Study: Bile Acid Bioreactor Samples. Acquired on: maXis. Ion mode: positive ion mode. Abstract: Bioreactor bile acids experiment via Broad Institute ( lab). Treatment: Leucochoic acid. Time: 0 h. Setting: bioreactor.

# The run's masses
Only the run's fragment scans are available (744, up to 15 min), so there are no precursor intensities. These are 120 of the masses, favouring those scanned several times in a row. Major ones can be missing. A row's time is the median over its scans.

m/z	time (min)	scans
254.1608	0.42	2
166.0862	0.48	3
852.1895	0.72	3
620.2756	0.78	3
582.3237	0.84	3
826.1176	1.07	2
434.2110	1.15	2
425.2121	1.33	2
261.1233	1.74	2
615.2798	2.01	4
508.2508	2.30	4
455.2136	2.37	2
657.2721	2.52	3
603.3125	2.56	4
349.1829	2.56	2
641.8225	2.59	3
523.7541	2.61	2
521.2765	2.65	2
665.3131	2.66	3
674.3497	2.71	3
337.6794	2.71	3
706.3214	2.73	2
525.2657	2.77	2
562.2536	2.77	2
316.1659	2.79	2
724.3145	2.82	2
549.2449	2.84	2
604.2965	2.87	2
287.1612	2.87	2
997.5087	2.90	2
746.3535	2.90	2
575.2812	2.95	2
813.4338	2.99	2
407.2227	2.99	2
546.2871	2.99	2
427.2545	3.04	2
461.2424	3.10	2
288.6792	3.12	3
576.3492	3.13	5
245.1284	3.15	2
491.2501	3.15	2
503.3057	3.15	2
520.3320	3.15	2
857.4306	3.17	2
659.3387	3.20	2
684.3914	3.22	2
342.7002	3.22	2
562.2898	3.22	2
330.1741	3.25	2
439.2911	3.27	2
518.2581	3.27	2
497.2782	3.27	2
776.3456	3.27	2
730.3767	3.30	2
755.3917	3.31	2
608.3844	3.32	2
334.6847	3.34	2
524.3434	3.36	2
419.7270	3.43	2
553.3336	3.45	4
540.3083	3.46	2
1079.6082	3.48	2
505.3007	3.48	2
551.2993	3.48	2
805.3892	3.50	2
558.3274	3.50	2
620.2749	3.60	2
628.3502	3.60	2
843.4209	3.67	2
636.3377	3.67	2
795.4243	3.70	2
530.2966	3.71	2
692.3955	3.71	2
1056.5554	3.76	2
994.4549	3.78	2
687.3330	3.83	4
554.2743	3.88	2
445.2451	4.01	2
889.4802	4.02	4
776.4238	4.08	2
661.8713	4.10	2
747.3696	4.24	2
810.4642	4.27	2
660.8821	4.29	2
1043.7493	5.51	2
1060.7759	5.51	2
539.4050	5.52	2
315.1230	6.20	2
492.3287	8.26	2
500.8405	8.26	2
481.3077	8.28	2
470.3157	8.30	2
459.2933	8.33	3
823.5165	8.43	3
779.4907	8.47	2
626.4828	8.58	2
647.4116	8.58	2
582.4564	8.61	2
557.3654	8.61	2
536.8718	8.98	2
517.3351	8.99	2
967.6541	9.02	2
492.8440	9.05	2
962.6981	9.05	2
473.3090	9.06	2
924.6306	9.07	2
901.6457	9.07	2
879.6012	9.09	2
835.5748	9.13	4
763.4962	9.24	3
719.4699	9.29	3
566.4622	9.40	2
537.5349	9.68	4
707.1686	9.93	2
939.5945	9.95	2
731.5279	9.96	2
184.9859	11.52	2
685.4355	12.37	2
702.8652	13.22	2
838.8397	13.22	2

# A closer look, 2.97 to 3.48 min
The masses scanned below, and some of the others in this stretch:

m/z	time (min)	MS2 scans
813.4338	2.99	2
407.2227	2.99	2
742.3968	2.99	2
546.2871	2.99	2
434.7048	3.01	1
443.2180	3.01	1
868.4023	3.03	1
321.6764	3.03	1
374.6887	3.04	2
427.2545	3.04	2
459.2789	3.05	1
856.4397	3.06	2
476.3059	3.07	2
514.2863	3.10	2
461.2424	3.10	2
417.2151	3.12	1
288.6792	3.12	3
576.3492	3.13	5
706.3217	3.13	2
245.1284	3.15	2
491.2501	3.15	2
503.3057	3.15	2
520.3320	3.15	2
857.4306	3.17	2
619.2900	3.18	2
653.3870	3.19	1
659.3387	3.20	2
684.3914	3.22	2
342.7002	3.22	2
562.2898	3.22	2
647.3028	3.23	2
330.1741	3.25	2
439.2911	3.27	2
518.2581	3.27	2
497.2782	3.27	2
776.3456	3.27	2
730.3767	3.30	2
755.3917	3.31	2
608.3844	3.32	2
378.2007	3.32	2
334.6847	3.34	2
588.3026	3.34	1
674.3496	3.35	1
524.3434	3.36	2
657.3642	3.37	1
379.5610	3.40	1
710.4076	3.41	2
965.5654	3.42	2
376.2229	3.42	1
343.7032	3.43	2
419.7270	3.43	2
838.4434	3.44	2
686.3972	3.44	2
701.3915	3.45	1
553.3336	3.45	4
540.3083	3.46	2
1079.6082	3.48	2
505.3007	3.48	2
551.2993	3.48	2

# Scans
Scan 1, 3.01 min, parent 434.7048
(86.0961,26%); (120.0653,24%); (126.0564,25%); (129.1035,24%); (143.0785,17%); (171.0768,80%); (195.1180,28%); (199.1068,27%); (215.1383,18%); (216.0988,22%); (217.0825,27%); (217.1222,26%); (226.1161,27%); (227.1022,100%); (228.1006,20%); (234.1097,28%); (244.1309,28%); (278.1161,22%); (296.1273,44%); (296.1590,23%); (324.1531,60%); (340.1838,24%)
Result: Small ions: 126.0564 C6H8NO2+, 86.0961 C5H12N+. Possible markers: 86.0961 (leucine or isoleucine immonium).

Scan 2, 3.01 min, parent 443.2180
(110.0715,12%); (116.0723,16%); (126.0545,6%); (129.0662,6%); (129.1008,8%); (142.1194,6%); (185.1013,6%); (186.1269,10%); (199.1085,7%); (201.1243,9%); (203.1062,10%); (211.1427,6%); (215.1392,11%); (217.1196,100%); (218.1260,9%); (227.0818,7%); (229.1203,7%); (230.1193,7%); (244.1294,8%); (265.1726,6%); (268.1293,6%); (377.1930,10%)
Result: Tentative formulas, best first: C24H31N2O6+, score 0.21. Small ions: 116.0723 C5H10NO2+.

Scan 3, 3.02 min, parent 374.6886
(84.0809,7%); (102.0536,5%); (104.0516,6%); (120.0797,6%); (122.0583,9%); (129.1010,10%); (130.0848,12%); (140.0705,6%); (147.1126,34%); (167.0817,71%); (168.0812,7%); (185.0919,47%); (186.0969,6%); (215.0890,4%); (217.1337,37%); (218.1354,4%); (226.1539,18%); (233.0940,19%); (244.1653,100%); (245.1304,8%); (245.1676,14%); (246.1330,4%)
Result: Small ions: 102.0536 C4H8NO2+, 84.0809 C5H10N+.

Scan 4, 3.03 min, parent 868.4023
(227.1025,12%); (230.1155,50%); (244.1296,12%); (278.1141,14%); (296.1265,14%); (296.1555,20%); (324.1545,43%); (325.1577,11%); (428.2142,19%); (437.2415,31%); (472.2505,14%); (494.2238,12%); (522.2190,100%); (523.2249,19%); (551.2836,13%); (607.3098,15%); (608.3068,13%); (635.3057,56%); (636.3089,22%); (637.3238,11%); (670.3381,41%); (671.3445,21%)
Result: Ion formula probably C37H58N9O15+.

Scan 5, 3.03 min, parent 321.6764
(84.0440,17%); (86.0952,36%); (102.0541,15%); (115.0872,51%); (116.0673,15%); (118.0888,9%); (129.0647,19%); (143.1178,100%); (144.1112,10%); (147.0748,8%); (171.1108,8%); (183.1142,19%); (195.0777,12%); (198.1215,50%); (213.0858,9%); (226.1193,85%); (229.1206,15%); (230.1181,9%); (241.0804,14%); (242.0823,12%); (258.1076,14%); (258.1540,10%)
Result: Small ions: 115.0872 C5H11N2O+, 102.0541 C4H8NO2+, 86.0952 C5H12N+. Possible markers: 86.0952 (leucine or isoleucine immonium).

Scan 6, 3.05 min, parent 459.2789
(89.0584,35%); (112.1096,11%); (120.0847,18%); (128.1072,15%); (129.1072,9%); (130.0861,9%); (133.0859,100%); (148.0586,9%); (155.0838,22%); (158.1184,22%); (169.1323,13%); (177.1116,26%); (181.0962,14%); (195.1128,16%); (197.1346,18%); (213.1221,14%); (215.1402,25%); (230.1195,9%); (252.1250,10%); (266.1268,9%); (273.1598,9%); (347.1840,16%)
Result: Likely decaethylene glycol, OCCOCCOCCOCCOCCOCCOCCOCCOCCOCCO (C20H42O11, [M+H]+). A better scan would help confirm this.
Annotated peaks: 89.0584 C4H9O2+ (*CCOCCO); 133.0859 C6H13O3+ (*CCOCCOCCO); 155.0838 C12H11+; 177.1116 C8H17O4+ (*CCOCCOCCOCCO); 197.1346 C15H17+
Possible structures for C20H42O11 [M+H]+ (probability): 76% decaethylene glycol, OCCOCCOCCOCCOCCOCCOCCOCCOCCOCCO; 24% not listed

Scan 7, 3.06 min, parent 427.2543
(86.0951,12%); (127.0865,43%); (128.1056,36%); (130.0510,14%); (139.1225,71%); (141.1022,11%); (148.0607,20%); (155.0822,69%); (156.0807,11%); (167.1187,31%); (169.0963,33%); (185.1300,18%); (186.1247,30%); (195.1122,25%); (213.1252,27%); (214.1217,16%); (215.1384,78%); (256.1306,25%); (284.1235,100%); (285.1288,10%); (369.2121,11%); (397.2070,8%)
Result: Ion C20H35N4O6+, likely [M+H]+ of C20H34N4O6; structure open. A better scan would help confirm this.
Annotated peaks: 86.0951 C5H12N+; 127.0865 C6H11N2O+; 130.0510 C5H8NO3+; 139.1225 C8H15N2+; 141.1022 C7H13N2O+; 148.0607 C5H10NO4+; 155.0822 C7H11N2O2+; 156.0807 C11H10N+; 167.1187 C9H15N2O+; 169.0963 C8H13N2O2+; 185.1300 C9H17N2O2+; 186.1247 C8H16N3O2+; 195.1122 C10H15N2O2+; 214.1217 C14H16NO+; 215.1384 C10H19N2O3+; 256.1306 C11H18N3O4+; 284.1235 C12H18N3O5+; 369.2121 C17H29N4O5+; 397.2070 C18H29N4O6+

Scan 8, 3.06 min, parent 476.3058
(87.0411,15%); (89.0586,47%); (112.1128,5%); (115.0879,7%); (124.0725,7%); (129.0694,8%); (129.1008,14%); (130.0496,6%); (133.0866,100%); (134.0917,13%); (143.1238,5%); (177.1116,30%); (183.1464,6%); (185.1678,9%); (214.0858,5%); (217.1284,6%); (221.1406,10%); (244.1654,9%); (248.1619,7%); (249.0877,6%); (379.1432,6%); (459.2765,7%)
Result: Elutes with scan 6, and together they fit one molecule, C20H42O11, as [M+H]+ there and [M+NH4]+ here. Likely decaethylene glycol, OCCOCCOCCOCCOCCOCCOCCOCCOCCOCCO (C20H42O11, [M+NH4]+). Likely class: Organooxygen compounds.
Annotated peaks: 89.0586 C4H9O2+ (*CCOCCO); 129.0694 C10H9+; 133.0866 C6H13O3+ (*CCOCCOCCO); 177.1116 C8H17O4+ (*CCOCCOCCOCCO); 214.0858 C13H12NO2+; 459.2765 C20H43O11+
Possible structures for C20H42O11 [M+NH4]+ (probability): 83% decaethylene glycol, OCCOCCOCCOCCOCCOCCOCCOCCOCCOCCO; 17% not listed

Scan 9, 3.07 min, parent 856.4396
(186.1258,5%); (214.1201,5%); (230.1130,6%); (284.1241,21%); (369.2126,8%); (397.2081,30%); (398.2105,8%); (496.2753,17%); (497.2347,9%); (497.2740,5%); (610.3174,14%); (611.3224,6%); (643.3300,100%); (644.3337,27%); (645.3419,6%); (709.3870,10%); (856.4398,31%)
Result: Ion C37H62N9O14+, likely [M+H]+ of C37H61N9O14; structure open. Likely class: Carboxylic acids and derivatives.
Annotated peaks: 186.1258 C13H16N+; 856.4398 C37H62N9O14+ (precursor)
Possible structures for C37H61N9O14 [M+H]+ (probability): 7% CCC(C)C(NC(=O)C(CCC(=O)O)NC(=O)CNC(=O)C1CCCN1C(=O)C(NC(=O)C(N)CC(N)=O)C(C)C)C(=O)NC(C(=O)NC(CCC(=O)O)C(=O)O)C(C)C (in silico); 4% CC(C)CC(NC(=O)C(CCC(=O)O)NC(=O)CNC(=O)C1CCCN1C(=O)C(NC(=O)C(N)CC(N)=O)C(C)C)C(=O)NC(C(=O)NC(CCC(=O)O)C(=O)O)C(C)C (in silico); 89% not listed

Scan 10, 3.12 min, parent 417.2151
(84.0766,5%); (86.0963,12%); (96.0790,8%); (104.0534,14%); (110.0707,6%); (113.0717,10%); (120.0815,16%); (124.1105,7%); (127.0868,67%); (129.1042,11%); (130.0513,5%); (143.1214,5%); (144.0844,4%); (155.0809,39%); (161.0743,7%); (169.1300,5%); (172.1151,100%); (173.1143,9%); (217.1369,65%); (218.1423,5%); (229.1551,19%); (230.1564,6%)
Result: Ion formula C21H29N4O5+; adduct and structure open. A better scan would help confirm this.

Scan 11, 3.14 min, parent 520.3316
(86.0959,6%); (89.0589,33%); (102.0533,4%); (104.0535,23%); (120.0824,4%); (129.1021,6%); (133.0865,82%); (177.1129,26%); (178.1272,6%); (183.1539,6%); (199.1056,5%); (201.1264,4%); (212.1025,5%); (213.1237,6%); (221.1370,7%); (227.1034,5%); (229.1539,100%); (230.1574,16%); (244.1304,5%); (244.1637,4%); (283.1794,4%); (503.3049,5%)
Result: Ion formula C22H50NO12+; adduct and structure open. Likely class: Organooxygen compounds.
Annotated peaks: 89.0589 C4H9O2+; 133.0865 C6H13O3+; 177.1129 C8H17O4+; 201.1264 C14H17O+; 221.1370 C10H21O5+; 503.3049 C22H47O12+

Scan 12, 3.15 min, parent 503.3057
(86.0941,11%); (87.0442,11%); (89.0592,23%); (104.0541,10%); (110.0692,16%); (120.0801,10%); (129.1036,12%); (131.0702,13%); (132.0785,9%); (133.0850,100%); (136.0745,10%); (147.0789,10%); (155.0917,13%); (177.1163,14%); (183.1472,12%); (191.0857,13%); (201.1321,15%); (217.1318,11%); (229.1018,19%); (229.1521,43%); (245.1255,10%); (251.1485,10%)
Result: Small ions: 89.0592 C4H9O2+, 87.0442 C4H7O2+. Possible markers: 89.0592 (polyethylene glycol unit).

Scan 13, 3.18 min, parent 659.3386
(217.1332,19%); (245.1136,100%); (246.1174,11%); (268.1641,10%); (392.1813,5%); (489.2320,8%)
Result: [M+H]+ of C32H46N6O9; probably CC(NC(=O)C(N)C(C)C)C(=O)N1CCCC1C(=O)NC(Cc1ccccc1)C(=O)N1CCCC1C(=O)NC(CCC(=O)O)C(=O)O or a near isomer. Likely class: Carboxylic acids and derivatives.
Annotated peaks: 217.1332 C13H17N2O+

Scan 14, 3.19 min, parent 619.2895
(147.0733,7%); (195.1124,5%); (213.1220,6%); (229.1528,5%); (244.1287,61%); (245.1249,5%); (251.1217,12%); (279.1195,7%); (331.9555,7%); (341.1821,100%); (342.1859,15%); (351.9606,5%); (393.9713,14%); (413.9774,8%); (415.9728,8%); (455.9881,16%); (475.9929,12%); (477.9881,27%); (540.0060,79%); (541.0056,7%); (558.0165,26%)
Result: Ion C29H43N6O7S+, likely [M+H]+ of C29H42N6O7S; structure open.

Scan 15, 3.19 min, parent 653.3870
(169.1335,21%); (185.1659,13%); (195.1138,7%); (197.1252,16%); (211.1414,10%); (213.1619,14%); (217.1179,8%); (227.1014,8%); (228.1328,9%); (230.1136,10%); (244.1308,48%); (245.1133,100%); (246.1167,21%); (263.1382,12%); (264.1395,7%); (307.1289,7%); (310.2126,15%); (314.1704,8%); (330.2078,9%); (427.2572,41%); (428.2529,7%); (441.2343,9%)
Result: Ion C31H53N6O9+, likely [M+H]+ of C31H52N6O9; structure open.
Annotated peaks: 169.1335 C9H17N2O+; 185.1659 C10H21N2O+; 195.1138 C10H15N2O2+; 197.1252 C5H17N4O4+; 211.1414 C6H19N4O4+; 228.1328 C10H18N3O3+; 230.1136 C9H16N3O4+; 263.1382 C14H19N2O3+; 264.1395 C18H18NO+; 310.2126 C16H28N3O3+; 330.2078 C20H28NO3+
Possible structures for C31H52N6O9 [M+H]+ (probability): 33% CC(C)CC(NC(=O)C(N)C(C)C)C(=O)N1CCCC1C(=O)NC(C(=O)N1CCCC1C(=O)NC(CCC(=O)O)C(=O)O)C(C)C; 67% not listed

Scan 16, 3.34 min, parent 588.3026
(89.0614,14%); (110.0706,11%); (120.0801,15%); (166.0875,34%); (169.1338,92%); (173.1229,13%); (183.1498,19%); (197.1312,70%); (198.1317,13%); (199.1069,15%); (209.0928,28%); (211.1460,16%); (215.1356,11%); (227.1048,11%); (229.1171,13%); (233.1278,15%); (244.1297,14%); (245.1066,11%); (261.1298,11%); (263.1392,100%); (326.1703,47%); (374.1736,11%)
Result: Ion C29H42N5O8+, likely [M+H]+ of C29H41N5O8; structure open.
Annotated peaks: 110.0706 C5H8N3+; 120.0801 C8H10N+; 166.0875 C9H12NO2+; 169.1338 C9H17N2O+; 183.1498 C10H19N2O+; 197.1312 C15H17+; 199.1069 C9H15N2O3+; 209.0928 C10H13N2O3+; 229.1171 C10H17N2O4+; 233.1278 C13H17N2O2+; 244.1297 C10H18N3O4+; 261.1298 C19H17O+; 263.1392 C14H19N2O3+; 374.1736 C19H24N3O5+
Possible structures for C29H41N5O8 [M+H]+ (probability): 11% CC(C)C(NC(=O)C1CCCN1)C(=O)NC(CCC(=O)O)C(=O)N1CCCC1C(=O)NC(Cc1ccccc1)C(=O)O; 89% not listed

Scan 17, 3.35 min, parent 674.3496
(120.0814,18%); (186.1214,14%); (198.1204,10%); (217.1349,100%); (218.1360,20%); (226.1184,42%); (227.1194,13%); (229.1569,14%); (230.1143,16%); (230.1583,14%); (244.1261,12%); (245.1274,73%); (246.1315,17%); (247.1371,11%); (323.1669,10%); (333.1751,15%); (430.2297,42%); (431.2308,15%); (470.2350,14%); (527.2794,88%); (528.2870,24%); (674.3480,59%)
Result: [M+H]+ of C32H47N7O9; probably CC(C)C(NC(=O)C(CO)NC(=O)C(CCC(N)=O)NC(=O)C1CCCN1C(=O)C1CCCN1C(=O)C(N)Cc1ccccc1)C(=O)O or a near isomer. Likely class: Polypeptides.
Annotated peaks: 120.0814 C8H10N+; 217.1349 C13H17N2O+; 226.1184 C10H16N3O3+; 230.1583 C9H20N5O2+; 245.1274 C14H17N2O2+; 247.1371 C9H19N4O4+; 674.3480 C32H48N7O9+ (precursor)

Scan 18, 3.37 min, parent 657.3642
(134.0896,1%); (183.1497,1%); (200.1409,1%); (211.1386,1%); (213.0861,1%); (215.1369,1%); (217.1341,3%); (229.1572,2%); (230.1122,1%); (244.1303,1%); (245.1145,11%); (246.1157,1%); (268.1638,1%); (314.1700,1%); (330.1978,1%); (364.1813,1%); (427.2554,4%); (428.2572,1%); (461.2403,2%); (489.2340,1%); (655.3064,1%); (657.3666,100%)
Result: Likely HO-PEG14-OH, OCCOCCOCCOCCOCCOCCOCCOCCOCCOCCOCCOCCOCCOCCO (C28H58O15, [M+Na]+). Another ion of the same compound would help confirm this.
Annotated peaks: 427.2554 C19H39O10+ (*COCCOCCOCCOCCOCCOCCOCCOCCOCCO); 657.3666 C28H58NaO15+ (precursor)

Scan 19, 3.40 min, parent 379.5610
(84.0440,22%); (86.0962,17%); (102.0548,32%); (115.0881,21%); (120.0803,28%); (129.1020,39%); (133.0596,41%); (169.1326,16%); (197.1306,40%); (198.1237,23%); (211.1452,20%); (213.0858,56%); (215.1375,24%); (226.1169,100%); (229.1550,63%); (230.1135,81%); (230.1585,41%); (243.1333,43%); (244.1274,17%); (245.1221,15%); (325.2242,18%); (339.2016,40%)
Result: Small ions: 115.0881 C5H11N2O+, 102.0548 C4H8NO2+, 86.0962 C5H12N+. Possible markers: 86.0962 (leucine or isoleucine immonium).

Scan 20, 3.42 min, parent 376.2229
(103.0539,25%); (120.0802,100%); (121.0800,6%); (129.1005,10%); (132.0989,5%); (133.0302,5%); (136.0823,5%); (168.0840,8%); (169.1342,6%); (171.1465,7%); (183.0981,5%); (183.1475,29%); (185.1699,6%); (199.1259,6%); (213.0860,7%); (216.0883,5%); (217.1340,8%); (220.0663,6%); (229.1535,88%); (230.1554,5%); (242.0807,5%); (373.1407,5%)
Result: Ion C20H30N3O4+, likely [M+H]+ of C20H29N3O4; structure open.
Annotated peaks: 103.0539 C8H7+; 120.0802 C8H10N+; 129.1005 C6H13N2O+; 169.1342 C9H17N2O+; 183.1475 C10H19N2O+; 213.0860 C9H13N2O4+; 217.1340 C13H17N2O+; 229.1535 C11H21N2O3+
Possible structures for C20H29N3O4 [M+H]+ (probability): 19% Phe-Pro-Ile, CCC(C)C(NC(=O)C1CCCN1C(=O)C(N)Cc1ccccc1)C(=O)O; 15% CC(C)C(NC(=O)C1CCN(C(=O)C(N)Cc2ccccc2)CC1)C(=O)O; 66% not listed

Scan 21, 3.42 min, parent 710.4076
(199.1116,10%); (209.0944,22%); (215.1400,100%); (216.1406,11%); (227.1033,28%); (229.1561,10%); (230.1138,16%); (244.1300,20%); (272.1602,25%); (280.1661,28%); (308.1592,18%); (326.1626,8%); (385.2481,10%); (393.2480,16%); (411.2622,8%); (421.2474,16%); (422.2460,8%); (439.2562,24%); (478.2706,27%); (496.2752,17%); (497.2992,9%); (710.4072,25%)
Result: Tentatively CC(C)CC(NC(=O)C(NC(=O)C1CCCN1C(=O)C(N)CCC(=O)O)C(C)C)C(=O)NCC(=O)N1CCCC1C(=O)NC(C(=O)O)C(C)C or a related isomer (C33H55N7O10, [M+H]+).
Annotated peaks: 199.1116 C14H15O+; 215.1400 C10H19N2O3+; 710.4072 C33H56N7O10+ (precursor)
Possible structures for C33H55N7O10 [M+H]+ (probability): 35% CC(C)CC(NC(=O)C(NC(=O)C1CCCN1C(=O)C(N)CCC(=O)O)C(C)C)C(=O)NCC(=O)N1CCCC1C(=O)NC(C(=O)O)C(C)C; 65% not listed

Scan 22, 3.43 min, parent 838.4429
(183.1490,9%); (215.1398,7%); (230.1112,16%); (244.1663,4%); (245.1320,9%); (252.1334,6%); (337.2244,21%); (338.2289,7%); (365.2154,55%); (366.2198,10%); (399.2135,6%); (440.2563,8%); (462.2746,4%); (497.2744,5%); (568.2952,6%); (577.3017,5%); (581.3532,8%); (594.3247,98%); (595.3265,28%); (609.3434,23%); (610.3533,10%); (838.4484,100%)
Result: Tentatively CCC(C)C(NC(=O)C1CCCN1C(=O)CNC(=O)C1CCCN1C(=O)C(Cc1ccccc1)NC(=O)C1CCCN1)C(=O)N1CCCC1C(=O)NC(CC(N)=O)C(=O)O or a related isomer (C41H59N9O10, [M+H]+). Likely class: Peptidomimetics.
Annotated peaks: 183.1490 C10H19N2O+; 215.1398 C10H19N2O3+; 244.1663 C11H22N3O3+; 838.4484 C41H60N9O10+ (precursor)

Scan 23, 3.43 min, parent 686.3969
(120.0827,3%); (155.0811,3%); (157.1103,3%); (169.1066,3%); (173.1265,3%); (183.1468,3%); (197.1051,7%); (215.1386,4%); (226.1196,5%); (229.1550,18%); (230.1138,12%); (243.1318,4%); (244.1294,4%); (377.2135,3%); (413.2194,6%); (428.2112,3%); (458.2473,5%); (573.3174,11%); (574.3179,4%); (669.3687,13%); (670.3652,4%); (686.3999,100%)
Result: Tentatively CCC(C)C(NC(=O)C1CCCN1C(=O)C(Cc1ccccc1)NC(=O)C1CCCN1C(=O)CNC(=O)C(N)CCCNC(=N)N)C(=O)O or a related isomer (C33H51N9O7, [M+H]+). Likely class: Polypeptides.
Annotated peaks: 155.0811 C7H11N2O2+; 226.1196 C10H16N3O3+; 229.1550 C11H21N2O3+; 413.2194 C22H29N4O4+; 669.3687 C33H49N8O7+; 670.3652 C32H48N9O7+; 686.3999 C33H52N9O7+ (precursor)

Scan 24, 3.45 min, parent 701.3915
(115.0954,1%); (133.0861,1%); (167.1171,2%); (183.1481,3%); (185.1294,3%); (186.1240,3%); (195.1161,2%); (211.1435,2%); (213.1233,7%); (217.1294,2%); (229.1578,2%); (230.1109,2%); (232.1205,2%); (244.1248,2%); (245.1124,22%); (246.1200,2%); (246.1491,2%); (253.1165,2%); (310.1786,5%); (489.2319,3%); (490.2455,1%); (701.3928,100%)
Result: Tentatively HO-PEG15-OH, OCCOCCOCCOCCOCCOCCOCCOCCOCCOCCOCCOCCOCCOCCOCCO (C30H62O16, [M+Na]+). Likely class: Organooxygen compounds. Another ion of the same compound would help confirm this.
Annotated peaks: 133.0861 C6H13O3+; 701.3928 C30H62NaO16+ (precursor)

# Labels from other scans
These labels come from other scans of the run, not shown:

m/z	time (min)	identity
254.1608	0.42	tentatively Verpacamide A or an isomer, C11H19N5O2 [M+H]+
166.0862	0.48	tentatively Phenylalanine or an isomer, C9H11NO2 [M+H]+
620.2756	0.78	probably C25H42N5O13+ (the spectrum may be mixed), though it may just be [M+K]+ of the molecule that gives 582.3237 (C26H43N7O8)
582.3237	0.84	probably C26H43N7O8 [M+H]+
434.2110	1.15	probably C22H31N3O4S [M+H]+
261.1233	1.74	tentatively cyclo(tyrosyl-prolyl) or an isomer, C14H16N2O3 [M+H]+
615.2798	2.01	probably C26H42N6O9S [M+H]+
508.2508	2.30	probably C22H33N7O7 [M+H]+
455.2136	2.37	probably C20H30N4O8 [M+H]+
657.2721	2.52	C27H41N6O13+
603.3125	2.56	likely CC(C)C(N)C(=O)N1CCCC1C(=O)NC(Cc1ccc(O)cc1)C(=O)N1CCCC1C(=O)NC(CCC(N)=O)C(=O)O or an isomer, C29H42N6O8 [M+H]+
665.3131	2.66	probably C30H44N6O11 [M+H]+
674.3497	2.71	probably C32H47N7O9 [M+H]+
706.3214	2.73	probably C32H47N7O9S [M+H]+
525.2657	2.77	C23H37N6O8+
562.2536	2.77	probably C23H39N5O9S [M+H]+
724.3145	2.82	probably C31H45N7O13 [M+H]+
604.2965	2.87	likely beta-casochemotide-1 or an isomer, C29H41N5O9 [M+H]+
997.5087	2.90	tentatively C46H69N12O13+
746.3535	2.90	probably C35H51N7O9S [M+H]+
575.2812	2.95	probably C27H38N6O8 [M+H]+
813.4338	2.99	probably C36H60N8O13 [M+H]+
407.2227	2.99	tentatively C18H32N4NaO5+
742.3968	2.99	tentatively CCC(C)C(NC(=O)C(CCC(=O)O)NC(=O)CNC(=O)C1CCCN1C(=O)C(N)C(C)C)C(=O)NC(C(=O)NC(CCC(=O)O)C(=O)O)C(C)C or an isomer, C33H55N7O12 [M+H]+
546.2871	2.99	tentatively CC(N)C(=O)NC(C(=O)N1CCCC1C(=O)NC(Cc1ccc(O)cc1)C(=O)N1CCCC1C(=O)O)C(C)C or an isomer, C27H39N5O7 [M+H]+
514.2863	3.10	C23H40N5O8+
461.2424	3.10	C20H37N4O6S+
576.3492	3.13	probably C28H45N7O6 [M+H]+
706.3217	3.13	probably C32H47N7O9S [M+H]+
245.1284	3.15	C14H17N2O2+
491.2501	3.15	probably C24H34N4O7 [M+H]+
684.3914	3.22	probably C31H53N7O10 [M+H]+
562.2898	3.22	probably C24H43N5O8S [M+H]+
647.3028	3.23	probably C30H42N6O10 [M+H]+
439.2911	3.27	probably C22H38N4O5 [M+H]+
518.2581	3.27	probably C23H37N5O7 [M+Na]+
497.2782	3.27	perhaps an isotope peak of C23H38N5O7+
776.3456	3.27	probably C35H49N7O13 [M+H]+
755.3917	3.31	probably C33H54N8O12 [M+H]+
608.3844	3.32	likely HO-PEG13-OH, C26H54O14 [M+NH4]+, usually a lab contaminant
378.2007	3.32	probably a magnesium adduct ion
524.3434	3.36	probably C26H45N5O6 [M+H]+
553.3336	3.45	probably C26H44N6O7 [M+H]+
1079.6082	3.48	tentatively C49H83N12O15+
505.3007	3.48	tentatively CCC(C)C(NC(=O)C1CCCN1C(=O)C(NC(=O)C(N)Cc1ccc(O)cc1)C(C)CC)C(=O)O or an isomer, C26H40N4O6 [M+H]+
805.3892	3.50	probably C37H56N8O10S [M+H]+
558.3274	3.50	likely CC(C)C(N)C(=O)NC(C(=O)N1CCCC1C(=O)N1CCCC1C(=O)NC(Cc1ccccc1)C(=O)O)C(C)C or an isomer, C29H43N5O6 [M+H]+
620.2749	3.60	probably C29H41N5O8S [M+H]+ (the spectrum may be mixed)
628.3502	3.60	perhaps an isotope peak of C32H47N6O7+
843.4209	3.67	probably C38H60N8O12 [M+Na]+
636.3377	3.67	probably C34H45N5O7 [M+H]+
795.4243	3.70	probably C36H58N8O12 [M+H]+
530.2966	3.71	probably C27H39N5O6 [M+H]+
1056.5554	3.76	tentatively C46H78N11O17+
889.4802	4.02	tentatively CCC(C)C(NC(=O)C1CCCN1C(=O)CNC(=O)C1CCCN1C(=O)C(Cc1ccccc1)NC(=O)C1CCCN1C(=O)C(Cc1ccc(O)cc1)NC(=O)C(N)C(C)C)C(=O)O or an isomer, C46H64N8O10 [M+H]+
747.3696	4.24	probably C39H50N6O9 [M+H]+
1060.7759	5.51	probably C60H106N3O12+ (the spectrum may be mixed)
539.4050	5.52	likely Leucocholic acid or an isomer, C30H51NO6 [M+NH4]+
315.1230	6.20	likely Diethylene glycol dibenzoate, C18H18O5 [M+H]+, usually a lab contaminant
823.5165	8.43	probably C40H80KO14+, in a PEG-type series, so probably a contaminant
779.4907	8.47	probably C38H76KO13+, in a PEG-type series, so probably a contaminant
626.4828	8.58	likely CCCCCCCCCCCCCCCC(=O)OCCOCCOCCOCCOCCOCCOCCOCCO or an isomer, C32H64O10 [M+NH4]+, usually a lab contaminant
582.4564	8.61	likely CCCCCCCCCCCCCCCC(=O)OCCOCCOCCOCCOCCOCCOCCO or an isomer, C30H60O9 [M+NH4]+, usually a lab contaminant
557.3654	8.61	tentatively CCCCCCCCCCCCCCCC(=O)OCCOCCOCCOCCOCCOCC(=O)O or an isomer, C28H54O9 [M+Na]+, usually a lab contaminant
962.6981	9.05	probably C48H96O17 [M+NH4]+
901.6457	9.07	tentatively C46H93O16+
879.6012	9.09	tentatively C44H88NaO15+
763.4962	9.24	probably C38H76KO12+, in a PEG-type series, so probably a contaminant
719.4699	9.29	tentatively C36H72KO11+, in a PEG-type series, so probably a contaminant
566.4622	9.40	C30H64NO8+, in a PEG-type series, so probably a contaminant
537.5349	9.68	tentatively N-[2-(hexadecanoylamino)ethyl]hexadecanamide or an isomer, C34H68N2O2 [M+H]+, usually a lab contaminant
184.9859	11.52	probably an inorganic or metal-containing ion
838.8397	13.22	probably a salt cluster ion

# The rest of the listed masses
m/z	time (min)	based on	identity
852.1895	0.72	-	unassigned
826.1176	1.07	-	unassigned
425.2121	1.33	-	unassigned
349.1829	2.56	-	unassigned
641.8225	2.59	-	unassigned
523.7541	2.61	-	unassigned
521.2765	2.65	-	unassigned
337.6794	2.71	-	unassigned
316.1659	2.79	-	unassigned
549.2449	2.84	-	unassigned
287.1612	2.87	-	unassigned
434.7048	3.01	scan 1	unassigned
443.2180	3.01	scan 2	unassigned
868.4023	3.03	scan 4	tentatively C37H58N9O15+
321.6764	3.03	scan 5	unassigned
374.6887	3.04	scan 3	unassigned
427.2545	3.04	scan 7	probably C20H34N4O6 [M+H]+
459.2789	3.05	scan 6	likely decaethylene glycol, C20H42O11 [M+H]+, usually a lab contaminant
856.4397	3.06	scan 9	probably C37H61N9O14 [M+H]+
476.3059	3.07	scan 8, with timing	probably [M+NH4]+ of the molecule that gives 459.2789 (likely decaethylene glycol), usually a lab contaminant
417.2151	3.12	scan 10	probably C21H29N4O5+
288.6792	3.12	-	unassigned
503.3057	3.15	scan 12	unassigned
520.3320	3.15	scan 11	C22H50NO12+, in a PEG-type series, so probably a contaminant
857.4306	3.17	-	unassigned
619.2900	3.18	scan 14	probably C29H42N6O7S [M+H]+
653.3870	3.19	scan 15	probably C31H52N6O9 [M+H]+
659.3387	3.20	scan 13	likely CC(NC(=O)C(N)C(C)C)C(=O)N1CCCC1C(=O)NC(Cc1ccccc1)C(=O)N1CCCC1C(=O)NC(CCC(=O)O)C(=O)O or an isomer, C32H46N6O9 [M+H]+
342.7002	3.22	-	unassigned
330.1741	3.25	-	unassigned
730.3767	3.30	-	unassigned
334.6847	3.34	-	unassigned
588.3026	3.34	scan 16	probably C29H41N5O8 [M+H]+
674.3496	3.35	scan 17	likely CC(C)C(NC(=O)C(CO)NC(=O)C(CCC(N)=O)NC(=O)C1CCCN1C(=O)C1CCCN1C(=O)C(N)Cc1ccccc1)C(=O)O or an isomer, C32H47N7O9 [M+H]+
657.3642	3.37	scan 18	likely HO-PEG14-OH, C28H58O15 [M+Na]+, usually a lab contaminant
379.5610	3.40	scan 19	unassigned
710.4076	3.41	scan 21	tentatively CC(C)CC(NC(=O)C(NC(=O)C1CCCN1C(=O)C(N)CCC(=O)O)C(C)C)C(=O)NCC(=O)N1CCCC1C(=O)NC(C(=O)O)C(C)C or an isomer, C33H55N7O10 [M+H]+
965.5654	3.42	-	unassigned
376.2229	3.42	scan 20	probably C20H29N3O4 [M+H]+
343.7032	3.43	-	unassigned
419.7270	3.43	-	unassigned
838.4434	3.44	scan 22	tentatively CCC(C)C(NC(=O)C1CCCN1C(=O)CNC(=O)C1CCCN1C(=O)C(Cc1ccccc1)NC(=O)C1CCCN1)C(=O)N1CCCC1C(=O)NC(CC(N)=O)C(=O)O or an isomer, C41H59N9O10 [M+H]+
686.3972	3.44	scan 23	tentatively CCC(C)C(NC(=O)C1CCCN1C(=O)C(Cc1ccccc1)NC(=O)C1CCCN1C(=O)CNC(=O)C(N)CCCNC(=N)N)C(=O)O or an isomer, C33H51N9O7 [M+H]+
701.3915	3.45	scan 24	tentatively HO-PEG15-OH, C30H62O16 [M+Na]+, usually a lab contaminant
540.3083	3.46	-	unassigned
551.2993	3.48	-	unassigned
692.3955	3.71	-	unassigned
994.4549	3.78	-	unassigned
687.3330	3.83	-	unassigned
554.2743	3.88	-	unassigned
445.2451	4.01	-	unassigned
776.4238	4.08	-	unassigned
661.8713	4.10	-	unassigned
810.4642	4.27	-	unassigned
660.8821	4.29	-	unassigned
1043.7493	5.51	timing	probably [2M+H]+ of the molecule that gives 539.4050 (likely Leucocholic acid or an isomer)
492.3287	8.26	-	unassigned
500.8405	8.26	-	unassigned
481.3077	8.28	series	likely a PEG-type polymer or detergent, one of a series with steps of C2H4O
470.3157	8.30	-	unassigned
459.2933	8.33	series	likely a PEG-type polymer or detergent, one of a series with steps of C2H4O
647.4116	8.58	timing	probably [M+K]+ of the molecule that gives 626.4828 (C32H64O10), usually a lab contaminant
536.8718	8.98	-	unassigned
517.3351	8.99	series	likely a PEG-type polymer or detergent, one of a series with steps of C2H4O
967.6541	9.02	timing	probably [M+Na]+ of the molecule that gives 962.6981 (C48H96O17)
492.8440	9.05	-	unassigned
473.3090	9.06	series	likely a PEG-type polymer or detergent, one of a series with steps of C2H4O
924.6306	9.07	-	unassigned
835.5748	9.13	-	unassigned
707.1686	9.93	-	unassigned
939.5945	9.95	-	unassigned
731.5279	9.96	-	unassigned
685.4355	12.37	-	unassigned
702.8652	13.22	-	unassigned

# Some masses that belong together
- At 3.05 min, 2 masses probably come from one molecule, likely decaethylene glycol (C20H42O11), usually a lab contaminant: 459.2789 [M+H]+ and 476.3059 [M+NH4]+.
- At 5.52 min, 2 masses probably come from one molecule, likely Leucocholic acid or an isomer (C30H51NO6): 539.4050 [M+NH4]+ and 1043.7493 [2M+H]+.
- At 8.58 min, 2 masses probably come from one molecule, likely CCCCCCCCCCCCCCCC(=O)OCCOCCOCCOCCOCCOCCOCCOCCO or an isomer (C32H64O10), usually a lab contaminant: 626.4828 [M+NH4]+ and 647.4116 [M+K]+.
- At 9.05 min, 2 masses probably come from one molecule, C48H96O17: 962.6981 [M+NH4]+ and 967.6541 [M+Na]+.